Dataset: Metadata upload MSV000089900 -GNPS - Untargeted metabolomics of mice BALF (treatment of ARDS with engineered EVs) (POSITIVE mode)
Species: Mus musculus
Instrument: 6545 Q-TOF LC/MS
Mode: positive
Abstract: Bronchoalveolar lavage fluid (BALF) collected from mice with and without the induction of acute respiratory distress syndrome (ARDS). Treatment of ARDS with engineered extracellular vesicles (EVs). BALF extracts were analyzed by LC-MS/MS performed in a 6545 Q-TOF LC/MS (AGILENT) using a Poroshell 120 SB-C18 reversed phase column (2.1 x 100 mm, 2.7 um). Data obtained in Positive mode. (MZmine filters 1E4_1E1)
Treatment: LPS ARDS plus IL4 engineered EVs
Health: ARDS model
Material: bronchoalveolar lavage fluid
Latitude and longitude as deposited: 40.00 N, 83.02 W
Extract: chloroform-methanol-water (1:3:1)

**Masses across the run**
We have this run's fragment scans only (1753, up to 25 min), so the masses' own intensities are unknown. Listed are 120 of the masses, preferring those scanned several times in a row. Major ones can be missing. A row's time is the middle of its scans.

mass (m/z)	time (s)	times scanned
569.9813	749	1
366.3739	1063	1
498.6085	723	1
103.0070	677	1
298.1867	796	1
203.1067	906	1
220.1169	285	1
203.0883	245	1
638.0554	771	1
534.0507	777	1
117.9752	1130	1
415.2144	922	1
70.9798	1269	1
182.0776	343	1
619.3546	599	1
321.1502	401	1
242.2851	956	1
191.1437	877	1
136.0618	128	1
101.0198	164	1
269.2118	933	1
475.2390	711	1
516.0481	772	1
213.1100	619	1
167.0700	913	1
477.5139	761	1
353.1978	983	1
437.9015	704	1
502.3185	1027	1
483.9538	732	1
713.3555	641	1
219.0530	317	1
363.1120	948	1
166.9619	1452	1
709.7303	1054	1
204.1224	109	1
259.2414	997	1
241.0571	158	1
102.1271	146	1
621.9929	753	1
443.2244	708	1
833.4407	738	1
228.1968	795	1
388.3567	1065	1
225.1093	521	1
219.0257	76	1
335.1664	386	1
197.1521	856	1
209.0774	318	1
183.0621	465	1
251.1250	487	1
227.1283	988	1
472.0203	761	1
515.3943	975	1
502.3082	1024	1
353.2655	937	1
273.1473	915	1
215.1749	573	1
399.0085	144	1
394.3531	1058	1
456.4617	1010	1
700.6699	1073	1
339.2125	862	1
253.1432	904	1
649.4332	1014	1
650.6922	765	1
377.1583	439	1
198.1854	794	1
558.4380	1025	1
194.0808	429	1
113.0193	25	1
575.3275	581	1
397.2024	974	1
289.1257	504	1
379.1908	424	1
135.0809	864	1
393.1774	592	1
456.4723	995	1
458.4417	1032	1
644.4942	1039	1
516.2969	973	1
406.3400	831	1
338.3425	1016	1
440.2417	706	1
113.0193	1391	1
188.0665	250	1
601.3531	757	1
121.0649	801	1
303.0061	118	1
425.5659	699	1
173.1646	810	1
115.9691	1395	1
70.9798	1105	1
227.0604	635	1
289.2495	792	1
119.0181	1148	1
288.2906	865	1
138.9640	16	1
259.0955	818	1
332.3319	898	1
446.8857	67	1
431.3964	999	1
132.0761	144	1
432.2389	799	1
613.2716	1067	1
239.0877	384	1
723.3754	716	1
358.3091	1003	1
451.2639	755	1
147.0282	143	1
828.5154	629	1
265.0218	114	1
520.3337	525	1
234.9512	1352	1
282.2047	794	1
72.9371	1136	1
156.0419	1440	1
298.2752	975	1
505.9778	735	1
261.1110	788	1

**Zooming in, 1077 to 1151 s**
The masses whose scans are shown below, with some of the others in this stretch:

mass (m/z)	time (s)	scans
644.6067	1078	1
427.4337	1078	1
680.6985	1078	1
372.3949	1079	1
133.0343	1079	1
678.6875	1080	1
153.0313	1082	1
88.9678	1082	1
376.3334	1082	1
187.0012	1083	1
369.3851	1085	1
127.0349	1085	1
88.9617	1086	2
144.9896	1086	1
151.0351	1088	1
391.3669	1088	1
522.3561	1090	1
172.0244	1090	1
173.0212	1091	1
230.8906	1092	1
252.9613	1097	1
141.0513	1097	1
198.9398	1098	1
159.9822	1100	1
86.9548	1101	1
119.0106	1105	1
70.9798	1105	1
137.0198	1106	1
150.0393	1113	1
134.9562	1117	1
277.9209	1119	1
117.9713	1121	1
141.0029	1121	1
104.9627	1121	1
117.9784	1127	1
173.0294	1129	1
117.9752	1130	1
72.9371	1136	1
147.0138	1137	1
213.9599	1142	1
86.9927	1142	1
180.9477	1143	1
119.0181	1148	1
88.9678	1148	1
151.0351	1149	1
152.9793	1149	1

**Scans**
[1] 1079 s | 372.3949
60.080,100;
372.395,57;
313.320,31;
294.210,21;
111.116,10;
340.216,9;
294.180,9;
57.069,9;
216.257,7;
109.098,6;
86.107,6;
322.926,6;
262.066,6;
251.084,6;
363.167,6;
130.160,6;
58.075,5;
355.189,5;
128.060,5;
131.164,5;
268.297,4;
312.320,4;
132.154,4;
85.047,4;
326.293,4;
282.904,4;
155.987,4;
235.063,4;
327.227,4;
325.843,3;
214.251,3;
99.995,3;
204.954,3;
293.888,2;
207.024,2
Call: Losses from the precursor: C3H9N to 313.320.

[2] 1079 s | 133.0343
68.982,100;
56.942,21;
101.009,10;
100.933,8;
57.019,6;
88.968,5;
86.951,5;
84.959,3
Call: Reads as magnesium adduct ion (MgC3H9O4+).

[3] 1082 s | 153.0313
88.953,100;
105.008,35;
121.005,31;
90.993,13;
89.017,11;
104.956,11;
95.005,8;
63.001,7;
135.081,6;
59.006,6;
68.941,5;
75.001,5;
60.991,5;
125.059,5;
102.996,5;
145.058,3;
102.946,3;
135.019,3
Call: Best ion formula, uncertain: C4H10O4P+. Some main peaks are unassigned, so the spectrum may be mixed.

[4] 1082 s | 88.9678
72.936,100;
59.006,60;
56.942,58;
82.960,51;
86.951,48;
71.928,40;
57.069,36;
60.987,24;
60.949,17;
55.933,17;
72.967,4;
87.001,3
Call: Reads as inorganic or metal-containing ion.

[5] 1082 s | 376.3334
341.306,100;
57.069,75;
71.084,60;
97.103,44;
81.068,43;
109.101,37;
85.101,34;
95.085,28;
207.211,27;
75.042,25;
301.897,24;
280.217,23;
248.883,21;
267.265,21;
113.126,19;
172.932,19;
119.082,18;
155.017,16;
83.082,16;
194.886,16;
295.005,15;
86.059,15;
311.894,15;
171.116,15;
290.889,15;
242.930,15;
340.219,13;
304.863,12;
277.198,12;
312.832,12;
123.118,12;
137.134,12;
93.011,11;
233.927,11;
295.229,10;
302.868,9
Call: No confident match or formula.

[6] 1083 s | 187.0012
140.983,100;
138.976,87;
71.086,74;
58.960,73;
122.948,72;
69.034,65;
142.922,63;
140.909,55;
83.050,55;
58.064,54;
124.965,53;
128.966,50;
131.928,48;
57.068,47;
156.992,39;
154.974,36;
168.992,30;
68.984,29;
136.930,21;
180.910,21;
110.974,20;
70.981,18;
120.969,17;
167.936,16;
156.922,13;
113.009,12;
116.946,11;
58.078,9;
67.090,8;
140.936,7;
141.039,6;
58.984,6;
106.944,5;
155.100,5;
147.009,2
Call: Reads as inorganic or metal-containing ion. A better scan would help confirm this.

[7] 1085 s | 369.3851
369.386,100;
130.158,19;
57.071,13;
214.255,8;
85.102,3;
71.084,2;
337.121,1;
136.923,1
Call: [M+H]+ of C23H48N2O; a weak lead is 1-octyl-3-tetradecylurea, CCCCCCCCCCCCCCNC(=O)NCCCCCCCC or something close to it. Likely class: Organic carbonic acids and derivatives.
Chance of each structure for C23H48N2O [M+H]+:
  0.34 1-octyl-3-tetradecylurea, CCCCCCCCCCCCCCNC(=O)NCCCCCCCC
  0.66 none of these
Fragment ions:
  369.386 precursor
  130.158 C8H20N+
  85.102 C6H13+
  71.084 C5H11+
  57.071 C4H9+

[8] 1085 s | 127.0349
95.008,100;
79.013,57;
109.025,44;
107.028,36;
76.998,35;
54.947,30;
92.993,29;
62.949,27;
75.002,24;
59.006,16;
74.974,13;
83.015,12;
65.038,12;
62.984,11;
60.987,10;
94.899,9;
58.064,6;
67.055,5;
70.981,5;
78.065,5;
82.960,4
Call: Reads as magnesium adduct ion (MgC3H7N2O2+).

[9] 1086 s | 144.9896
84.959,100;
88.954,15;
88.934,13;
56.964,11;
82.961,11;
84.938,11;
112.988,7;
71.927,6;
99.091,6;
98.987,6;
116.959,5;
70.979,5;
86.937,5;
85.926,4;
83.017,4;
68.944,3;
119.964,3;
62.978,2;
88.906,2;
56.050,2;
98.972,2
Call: Reads as inorganic or metal-containing ion.

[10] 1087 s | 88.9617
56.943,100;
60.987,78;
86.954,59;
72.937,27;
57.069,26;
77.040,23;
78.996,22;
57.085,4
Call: Reads as inorganic or metal-containing ion.

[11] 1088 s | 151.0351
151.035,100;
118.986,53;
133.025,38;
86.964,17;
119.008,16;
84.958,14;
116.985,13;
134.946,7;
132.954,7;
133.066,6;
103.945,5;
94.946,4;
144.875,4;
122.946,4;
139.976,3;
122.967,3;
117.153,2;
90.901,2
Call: Best ion formula, uncertain: C3H7N2O5+. A better scan would help confirm this.
Fragment ions:
  151.035 precursor
  133.025 C3H5N2O4+ (loss of H2O)
  119.008 C2H3N2O4+ (loss of CH4O)

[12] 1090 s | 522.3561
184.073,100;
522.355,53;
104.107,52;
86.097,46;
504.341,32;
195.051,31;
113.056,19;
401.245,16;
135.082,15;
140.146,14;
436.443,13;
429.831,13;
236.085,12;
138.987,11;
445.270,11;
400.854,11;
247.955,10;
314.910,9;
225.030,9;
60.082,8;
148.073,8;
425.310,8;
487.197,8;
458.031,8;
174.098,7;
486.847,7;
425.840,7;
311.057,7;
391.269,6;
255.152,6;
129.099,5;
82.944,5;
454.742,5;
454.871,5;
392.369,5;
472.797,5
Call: Lipid: LPC 18:1 (C26H52NO7P, [M+H]+).
Fragment ions:
  522.355 precursor
  504.341 C26H51NO6P+ (loss of H2O)
  445.270 C23H42O6P+
  225.030 C10H10O4P+
  184.073 C5H15NO4P+
  104.107 C5H14NO+
  86.097 C5H12N+
  60.082 C3H10N+

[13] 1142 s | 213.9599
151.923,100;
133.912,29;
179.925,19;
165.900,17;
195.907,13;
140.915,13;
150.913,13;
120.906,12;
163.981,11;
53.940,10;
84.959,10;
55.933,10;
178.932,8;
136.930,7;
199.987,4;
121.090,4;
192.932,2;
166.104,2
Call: Reads as inorganic or metal-containing ion.

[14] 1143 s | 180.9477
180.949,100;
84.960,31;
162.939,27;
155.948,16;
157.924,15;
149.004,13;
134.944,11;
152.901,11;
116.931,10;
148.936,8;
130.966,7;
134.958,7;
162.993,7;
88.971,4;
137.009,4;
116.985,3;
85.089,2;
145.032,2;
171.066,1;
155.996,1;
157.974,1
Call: Reads as inorganic or metal-containing ion. A better scan would help confirm this.

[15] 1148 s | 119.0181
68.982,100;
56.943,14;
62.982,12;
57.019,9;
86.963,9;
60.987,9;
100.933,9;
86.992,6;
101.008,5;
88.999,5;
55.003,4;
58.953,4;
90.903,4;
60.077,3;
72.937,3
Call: Reads as inorganic or metal-containing ion.

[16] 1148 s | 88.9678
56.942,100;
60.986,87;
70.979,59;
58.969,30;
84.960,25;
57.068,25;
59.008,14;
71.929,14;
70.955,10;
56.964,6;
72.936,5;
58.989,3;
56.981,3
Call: Reads as inorganic or metal-containing ion.

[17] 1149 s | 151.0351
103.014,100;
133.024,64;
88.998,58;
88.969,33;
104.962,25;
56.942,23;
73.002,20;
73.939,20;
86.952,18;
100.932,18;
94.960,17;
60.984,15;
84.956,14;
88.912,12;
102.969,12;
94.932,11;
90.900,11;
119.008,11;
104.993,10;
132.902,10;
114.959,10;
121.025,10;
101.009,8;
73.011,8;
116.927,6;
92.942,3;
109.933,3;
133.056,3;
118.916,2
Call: Losses from the precursor: H2O to 133.024, CH4O to 119.008, C2H6O to 104.993.

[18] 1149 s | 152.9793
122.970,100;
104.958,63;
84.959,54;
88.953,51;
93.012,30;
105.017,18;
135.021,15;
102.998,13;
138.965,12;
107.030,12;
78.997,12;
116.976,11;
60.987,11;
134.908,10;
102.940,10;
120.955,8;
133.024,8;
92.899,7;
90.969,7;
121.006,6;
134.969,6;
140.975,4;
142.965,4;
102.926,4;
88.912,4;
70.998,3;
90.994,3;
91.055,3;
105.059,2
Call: Reads as inorganic or metal-containing ion.

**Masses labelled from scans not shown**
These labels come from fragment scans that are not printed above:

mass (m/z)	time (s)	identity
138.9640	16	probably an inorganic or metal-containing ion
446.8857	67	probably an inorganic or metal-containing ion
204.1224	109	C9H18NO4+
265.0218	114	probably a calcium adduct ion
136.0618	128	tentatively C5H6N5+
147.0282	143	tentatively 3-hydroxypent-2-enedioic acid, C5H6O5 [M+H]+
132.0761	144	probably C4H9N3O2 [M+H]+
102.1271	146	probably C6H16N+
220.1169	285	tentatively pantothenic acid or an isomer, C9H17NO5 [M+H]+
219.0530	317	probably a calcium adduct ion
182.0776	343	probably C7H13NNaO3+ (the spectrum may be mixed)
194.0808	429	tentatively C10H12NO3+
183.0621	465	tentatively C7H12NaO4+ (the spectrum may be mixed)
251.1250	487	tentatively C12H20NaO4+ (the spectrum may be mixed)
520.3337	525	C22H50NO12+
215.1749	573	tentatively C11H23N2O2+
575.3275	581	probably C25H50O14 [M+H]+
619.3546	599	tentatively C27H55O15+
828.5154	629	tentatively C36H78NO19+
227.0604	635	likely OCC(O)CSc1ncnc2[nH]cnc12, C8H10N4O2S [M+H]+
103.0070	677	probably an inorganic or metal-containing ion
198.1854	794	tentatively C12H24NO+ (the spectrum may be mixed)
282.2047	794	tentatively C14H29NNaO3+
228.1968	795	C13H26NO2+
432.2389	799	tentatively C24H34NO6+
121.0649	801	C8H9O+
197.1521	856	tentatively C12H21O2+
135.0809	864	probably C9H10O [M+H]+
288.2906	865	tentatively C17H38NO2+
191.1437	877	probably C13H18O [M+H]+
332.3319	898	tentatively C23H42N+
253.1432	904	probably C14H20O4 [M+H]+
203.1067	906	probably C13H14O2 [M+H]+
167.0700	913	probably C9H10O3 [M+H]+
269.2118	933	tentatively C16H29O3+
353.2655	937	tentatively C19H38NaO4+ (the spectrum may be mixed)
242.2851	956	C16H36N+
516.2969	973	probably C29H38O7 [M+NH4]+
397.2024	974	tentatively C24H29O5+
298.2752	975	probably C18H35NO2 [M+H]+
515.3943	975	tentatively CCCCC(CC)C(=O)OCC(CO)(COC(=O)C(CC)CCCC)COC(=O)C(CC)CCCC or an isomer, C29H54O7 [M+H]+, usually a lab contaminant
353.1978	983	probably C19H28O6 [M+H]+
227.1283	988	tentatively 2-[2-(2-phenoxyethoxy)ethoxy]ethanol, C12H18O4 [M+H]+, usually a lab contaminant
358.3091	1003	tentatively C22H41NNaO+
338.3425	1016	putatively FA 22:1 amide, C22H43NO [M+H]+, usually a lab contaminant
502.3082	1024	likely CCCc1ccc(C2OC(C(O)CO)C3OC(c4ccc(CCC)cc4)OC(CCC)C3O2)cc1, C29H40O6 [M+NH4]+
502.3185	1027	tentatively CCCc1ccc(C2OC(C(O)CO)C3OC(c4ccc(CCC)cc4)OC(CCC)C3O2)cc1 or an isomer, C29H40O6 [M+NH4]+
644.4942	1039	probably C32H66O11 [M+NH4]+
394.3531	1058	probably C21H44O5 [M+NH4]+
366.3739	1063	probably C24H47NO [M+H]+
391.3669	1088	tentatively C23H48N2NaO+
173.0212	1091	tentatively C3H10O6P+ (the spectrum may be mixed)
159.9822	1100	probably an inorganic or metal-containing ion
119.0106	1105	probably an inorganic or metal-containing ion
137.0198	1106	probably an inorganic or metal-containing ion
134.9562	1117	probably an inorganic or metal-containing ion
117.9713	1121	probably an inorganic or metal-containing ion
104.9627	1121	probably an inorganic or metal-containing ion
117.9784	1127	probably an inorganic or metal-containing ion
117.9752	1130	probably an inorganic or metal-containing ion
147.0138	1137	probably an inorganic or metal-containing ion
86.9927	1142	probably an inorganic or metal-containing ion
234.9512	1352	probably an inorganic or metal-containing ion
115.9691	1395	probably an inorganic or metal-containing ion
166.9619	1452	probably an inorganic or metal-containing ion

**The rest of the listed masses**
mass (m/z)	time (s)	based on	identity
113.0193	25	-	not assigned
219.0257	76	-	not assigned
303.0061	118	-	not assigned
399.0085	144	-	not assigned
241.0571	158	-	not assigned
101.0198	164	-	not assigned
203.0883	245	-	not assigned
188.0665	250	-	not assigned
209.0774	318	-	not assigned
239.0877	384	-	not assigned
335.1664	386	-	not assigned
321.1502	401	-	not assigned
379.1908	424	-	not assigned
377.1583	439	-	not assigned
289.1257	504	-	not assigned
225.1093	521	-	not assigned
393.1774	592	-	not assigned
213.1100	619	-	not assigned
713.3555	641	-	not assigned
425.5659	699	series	probably a PEG-type polymer or detergent, in a series with steps of C2H4O
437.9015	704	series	probably a PEG-type polymer or detergent, in a series with steps of C2H4O
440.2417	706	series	probably a PEG-type polymer or detergent, in a series with steps of C2H4O
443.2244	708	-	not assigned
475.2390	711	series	probably a PEG-type polymer or detergent, in a series with steps of C2H4O
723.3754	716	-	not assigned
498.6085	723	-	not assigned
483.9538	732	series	probably a PEG-type polymer or detergent, in a series with steps of C2H4O
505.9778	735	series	probably a PEG-type polymer or detergent, in a series with steps of C2H4O
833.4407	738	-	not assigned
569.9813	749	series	probably a PEG-type polymer or detergent, in a series with steps of C2H4O
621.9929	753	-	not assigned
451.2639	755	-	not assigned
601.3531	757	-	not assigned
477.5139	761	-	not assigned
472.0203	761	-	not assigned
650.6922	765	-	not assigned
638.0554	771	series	probably a PEG-type polymer or detergent, in a series with steps of C2H4O
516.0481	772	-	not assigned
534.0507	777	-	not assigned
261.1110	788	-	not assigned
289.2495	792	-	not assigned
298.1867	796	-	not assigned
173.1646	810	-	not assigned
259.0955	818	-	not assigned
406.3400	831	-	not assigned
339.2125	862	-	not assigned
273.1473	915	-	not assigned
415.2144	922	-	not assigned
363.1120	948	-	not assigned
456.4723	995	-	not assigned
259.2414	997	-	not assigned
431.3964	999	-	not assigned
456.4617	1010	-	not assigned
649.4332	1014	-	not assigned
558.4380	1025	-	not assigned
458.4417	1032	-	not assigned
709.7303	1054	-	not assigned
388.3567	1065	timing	probably [M+Na]+ of the molecule that gives 366.3739 (C24H47NO)
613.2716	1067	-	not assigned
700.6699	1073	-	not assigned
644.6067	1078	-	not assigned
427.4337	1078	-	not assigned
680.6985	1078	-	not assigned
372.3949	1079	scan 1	not assigned
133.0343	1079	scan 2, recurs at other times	probably a magnesium adduct ion (perhaps background, or a peak's tail)
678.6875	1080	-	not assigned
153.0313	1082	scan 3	tentatively C4H10O4P+ (the spectrum may be mixed)
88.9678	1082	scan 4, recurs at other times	probably an inorganic or metal-containing ion (perhaps background, or a peak's tail)
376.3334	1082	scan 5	not assigned
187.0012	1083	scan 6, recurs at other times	probably an inorganic or metal-containing ion (perhaps background, or a peak's tail)
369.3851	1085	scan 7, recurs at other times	tentatively 1-octyl-3-tetradecylurea or an isomer, C23H48N2O [M+H]+, usually a lab contaminant (perhaps background, or a peak's tail)
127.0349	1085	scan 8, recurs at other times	probably a magnesium adduct ion (perhaps background, or a peak's tail)
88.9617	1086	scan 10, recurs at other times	probably an inorganic or metal-containing ion (perhaps background, or a peak's tail)
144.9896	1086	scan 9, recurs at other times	probably an inorganic or metal-containing ion (perhaps background, or a peak's tail)
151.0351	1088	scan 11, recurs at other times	tentatively C3H7N2O5+ (perhaps background, or a peak's tail)
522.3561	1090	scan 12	LPC 18:1, C26H52NO7P [M+H]+
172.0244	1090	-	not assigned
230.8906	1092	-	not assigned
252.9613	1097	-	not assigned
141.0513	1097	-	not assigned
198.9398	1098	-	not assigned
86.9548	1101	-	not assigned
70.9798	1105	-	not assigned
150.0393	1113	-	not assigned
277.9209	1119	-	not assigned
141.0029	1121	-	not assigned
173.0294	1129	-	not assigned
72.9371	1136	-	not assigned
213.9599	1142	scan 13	probably an inorganic or metal-containing ion
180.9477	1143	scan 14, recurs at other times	probably an inorganic or metal-containing ion (perhaps background, or a peak's tail)
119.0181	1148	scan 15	probably an inorganic or metal-containing ion
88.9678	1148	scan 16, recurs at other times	probably an inorganic or metal-containing ion (perhaps background, or a peak's tail)
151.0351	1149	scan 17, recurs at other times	not assigned (perhaps background, or a peak's tail)
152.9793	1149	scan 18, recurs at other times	probably an inorganic or metal-containing ion (perhaps background, or a peak's tail)
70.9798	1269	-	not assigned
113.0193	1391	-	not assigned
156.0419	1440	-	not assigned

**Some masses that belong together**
- At 1063 s, 2 masses probably come from one molecule, C24H47NO: 366.3739 [M+H]+ and 388.3567 [M+Na]+.